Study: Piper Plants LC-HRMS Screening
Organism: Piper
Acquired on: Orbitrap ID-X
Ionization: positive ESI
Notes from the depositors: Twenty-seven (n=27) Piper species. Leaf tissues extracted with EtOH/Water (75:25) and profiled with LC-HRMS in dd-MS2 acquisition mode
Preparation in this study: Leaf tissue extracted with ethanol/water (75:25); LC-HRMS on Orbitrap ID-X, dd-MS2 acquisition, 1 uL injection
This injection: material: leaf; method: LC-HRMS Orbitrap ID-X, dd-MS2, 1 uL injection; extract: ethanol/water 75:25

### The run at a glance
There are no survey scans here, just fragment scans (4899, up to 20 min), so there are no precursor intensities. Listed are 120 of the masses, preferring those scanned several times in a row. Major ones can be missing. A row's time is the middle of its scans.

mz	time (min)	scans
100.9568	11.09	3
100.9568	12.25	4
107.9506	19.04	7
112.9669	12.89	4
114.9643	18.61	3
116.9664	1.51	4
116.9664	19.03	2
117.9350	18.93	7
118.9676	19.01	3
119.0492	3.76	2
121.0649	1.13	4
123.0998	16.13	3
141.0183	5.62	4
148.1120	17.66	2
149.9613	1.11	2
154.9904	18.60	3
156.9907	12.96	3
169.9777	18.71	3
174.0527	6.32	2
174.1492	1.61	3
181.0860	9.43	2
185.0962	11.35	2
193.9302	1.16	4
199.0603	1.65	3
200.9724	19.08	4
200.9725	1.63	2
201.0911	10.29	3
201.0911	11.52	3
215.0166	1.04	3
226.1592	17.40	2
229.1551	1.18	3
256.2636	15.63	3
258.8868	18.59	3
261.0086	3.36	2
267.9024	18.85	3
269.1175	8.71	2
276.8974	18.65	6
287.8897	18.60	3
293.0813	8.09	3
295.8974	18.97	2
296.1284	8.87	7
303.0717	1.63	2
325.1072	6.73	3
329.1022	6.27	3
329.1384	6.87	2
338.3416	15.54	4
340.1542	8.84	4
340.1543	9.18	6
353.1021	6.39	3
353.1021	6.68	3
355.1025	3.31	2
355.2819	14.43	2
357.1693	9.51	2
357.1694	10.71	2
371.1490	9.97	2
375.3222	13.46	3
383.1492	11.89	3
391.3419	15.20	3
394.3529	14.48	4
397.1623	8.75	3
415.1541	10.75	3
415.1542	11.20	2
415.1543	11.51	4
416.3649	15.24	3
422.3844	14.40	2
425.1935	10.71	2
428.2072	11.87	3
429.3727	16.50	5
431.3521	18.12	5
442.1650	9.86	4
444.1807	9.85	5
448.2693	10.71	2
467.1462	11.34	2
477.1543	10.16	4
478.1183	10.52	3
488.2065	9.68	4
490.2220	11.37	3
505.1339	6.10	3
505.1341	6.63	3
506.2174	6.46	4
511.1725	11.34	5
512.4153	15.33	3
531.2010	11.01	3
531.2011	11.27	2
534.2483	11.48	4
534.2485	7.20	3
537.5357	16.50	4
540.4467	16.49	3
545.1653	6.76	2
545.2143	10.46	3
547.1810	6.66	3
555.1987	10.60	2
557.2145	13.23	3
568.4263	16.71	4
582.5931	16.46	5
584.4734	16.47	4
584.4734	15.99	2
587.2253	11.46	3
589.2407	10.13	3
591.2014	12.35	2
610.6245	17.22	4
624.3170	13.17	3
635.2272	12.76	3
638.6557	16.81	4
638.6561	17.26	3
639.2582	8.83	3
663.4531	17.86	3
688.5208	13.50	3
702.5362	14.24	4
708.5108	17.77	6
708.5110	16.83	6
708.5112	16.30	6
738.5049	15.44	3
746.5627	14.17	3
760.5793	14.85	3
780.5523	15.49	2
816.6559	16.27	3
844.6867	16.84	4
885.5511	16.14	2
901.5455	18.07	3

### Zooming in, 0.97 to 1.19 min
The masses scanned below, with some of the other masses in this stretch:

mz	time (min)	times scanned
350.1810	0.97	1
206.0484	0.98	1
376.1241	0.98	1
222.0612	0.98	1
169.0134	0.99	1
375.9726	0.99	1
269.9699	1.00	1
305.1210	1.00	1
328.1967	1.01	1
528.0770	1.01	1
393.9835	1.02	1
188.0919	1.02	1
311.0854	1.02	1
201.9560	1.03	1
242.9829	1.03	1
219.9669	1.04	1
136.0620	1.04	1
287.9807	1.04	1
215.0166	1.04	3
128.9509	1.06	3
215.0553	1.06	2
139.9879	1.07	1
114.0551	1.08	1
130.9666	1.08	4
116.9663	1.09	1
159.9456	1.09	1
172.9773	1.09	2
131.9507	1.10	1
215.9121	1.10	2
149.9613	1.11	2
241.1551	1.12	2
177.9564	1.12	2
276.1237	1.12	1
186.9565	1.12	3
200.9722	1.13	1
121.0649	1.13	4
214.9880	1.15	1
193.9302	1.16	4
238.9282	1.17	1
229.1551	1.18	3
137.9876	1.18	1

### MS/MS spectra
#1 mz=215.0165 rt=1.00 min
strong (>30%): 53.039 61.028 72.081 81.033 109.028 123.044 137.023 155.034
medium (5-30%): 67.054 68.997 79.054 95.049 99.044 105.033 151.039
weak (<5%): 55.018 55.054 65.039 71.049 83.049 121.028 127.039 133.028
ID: Low-mass fragments fit 61.028 C2H5O2+.

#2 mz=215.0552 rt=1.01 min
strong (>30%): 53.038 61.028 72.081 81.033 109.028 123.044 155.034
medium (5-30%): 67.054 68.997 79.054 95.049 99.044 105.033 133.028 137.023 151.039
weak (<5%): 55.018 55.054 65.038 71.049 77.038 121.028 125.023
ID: Ion C9H11O6+, likely [M+H]+ of C9H10O6; structure open.
Fragment ions: m/z 53.038 C4H5+ | m/z 61.028 C2H5O2+ | m/z 67.054 C5H7+ | m/z 68.997 C3HO2+ | m/z 79.054 C6H7+ | m/z 81.033 C5H5O+ | m/z 95.049 C6H7O+ | m/z 99.044 C5H7O2+ | m/z 105.033 C7H5O+ | m/z 109.028 C6H5O2+ | m/z 123.044 C7H7O2+ (C2H4O4 lost) | m/z 133.028 C8H5O2+ | m/z 137.023 C7H5O3+ (C2H6O3 lost) | m/z 151.039 C8H7O3+ (CH2O2 + H2O lost) | m/z 155.034 C7H7O4+ (C2H4O2 lost)

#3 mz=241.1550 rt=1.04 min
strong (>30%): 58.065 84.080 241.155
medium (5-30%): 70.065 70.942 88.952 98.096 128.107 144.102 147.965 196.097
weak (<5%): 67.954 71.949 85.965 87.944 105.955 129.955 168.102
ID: The ion is C12H21N2O3+.
Fragment ions: m/z 58.065 C3H8N+ | m/z 70.065 C4H8N+ | m/z 84.080 C5H10N+ | m/z 98.096 C6H12N+ | m/z 128.107 C7H14NO+ | m/z 144.102 C7H14NO2+ (C5H7NO lost) | m/z 196.097 C10H14NO3+ (C2H7N lost) | m/z 241.155 C12H21N2O3+ precursor

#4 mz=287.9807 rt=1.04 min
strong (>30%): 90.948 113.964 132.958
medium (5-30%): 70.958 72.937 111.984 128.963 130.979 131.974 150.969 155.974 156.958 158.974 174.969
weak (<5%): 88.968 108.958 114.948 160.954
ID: Reads as inorganic or metal-containing ion.

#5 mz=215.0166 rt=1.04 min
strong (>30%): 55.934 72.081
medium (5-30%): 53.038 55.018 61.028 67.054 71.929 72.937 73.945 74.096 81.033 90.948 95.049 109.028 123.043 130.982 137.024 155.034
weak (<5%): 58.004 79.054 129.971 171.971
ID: Low-mass fragments fit 109.028 C6H5O2+, 81.033 C5H5O+, 61.028 C2H5O2+, 55.018 C3H3O+, 53.038 C4H5+.

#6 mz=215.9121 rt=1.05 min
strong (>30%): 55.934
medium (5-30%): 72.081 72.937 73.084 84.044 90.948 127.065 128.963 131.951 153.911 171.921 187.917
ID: Reads as inorganic or metal-containing ion.

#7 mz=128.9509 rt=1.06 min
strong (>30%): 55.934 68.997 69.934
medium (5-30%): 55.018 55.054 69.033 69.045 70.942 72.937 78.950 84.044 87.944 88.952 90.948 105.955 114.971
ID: Reads as inorganic or metal-containing ion.

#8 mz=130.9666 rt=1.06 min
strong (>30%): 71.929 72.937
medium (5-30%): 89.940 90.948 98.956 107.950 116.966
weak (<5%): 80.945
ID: Reads as inorganic or metal-containing ion.

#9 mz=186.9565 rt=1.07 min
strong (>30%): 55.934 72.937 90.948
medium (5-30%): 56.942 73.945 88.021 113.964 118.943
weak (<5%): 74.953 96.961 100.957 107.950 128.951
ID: Reads as inorganic or metal-containing ion.

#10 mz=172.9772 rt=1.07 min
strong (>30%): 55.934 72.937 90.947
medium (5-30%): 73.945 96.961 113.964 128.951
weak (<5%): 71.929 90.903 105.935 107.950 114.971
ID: Reads as inorganic or metal-containing ion.

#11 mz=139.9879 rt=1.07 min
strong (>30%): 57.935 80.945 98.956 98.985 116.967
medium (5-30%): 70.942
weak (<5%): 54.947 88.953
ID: Reads as inorganic or metal-containing ion.

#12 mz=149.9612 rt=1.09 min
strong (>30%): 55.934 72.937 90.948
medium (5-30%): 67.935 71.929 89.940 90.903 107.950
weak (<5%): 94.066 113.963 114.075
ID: Reads as inorganic or metal-containing ion.

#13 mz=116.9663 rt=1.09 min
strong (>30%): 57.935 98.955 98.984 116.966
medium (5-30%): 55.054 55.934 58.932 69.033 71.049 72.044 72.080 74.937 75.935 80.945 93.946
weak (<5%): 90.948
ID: Reads as inorganic or metal-containing ion.

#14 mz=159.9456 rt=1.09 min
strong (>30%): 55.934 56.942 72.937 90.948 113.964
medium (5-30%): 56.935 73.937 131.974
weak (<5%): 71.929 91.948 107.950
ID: Reads as inorganic or metal-containing ion.

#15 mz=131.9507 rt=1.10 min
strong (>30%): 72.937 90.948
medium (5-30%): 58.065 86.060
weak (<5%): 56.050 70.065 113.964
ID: Reads as iron adduct ion (FeC2H4O3+).

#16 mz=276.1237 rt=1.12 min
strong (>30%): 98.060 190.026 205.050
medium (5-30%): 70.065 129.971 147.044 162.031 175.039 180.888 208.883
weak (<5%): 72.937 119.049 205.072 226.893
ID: Ion C15H18NO4+, likely [M+H]+ of C15H17NO4; structure open.
Fragment ions: m/z 70.065 C4H8N+ | m/z 98.060 C5H8NO+ | m/z 119.049 C8H7O+ | m/z 147.044 C9H7O2+ | m/z 175.039 C10H7O3+ | m/z 190.026 C10H6O4+• | m/z 205.050 C11H9O4+ (C4H9N lost)
Candidates for C15H17NO4 [M+H]+, with the chance of each: COc1cc2c(cc1C=CC(=O)N1CCCC1)OCO2: 0.49 | COc1cc(C=CC(=O)N2CCCC2)cc2c1OCO2: 0.05 | not listed: 0.46

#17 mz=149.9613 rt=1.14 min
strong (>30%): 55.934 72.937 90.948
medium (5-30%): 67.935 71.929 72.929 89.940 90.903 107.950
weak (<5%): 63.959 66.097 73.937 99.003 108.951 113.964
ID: Reads as inorganic or metal-containing ion.

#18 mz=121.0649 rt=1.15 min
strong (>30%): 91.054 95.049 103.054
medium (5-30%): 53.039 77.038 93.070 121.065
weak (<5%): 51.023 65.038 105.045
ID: The ion is C8H9O+.
Fragment ions: m/z 51.023 C4H3+ (C4H6O lost) | m/z 53.039 C4H5+ (C4H4O lost) | m/z 77.038 C6H5+ (C2H4O lost) | m/z 91.054 C7H7+ (CH2O lost) | m/z 93.070 C7H9+ (CO lost) | m/z 95.049 C6H7O+ (C2H2 lost) | m/z 103.054 C8H7+ (H2O lost) | m/z 121.065 C8H9O+ precursor

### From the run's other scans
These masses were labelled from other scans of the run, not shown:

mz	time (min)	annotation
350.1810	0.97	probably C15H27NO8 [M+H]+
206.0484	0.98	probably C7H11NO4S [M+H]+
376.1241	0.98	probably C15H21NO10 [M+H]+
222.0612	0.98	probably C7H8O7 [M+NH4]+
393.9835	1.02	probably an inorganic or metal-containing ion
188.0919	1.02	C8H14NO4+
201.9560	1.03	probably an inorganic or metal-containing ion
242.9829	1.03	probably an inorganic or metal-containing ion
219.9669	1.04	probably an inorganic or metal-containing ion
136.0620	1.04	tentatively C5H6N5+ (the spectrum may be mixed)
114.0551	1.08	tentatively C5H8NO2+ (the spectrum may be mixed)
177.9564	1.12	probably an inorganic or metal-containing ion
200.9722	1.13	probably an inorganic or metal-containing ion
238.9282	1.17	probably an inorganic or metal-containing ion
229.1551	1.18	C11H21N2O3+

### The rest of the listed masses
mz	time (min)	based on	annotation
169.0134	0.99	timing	probably [M+H-2H2O]+ of the molecule that gives 222.0612 (C7H8O7)
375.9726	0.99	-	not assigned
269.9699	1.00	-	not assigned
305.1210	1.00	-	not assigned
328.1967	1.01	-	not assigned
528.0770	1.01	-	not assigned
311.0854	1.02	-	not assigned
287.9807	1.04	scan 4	probably an inorganic or metal-containing ion
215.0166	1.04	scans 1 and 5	not assigned
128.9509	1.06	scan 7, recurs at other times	probably an inorganic or metal-containing ion (perhaps background, or a peak's tail)
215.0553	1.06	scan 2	probably C9H10O6 [M+H]+
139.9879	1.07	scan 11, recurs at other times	probably an inorganic or metal-containing ion (perhaps background, or a peak's tail)
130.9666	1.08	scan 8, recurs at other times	probably an inorganic or metal-containing ion (perhaps background, or a peak's tail)
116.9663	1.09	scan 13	probably an inorganic or metal-containing ion
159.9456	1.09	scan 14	probably an inorganic or metal-containing ion
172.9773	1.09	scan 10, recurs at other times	probably an inorganic or metal-containing ion (perhaps background, or a peak's tail)
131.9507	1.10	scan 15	probably an iron adduct ion
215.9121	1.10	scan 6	probably an inorganic or metal-containing ion
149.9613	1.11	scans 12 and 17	probably an inorganic or metal-containing ion
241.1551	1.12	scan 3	C12H21N2O3+
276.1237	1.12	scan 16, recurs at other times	probably C15H17NO4 [M+H]+ (perhaps background, or a peak's tail)
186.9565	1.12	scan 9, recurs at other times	probably an inorganic or metal-containing ion (perhaps background, or a peak's tail)
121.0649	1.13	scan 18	C8H9O+
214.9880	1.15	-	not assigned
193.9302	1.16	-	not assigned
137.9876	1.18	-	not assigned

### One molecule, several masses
- At 0.98 min, 2 masses probably come from one molecule, C7H8O7: 222.0612 [M+NH4]+ and 169.0134 [M+H-2H2O]+.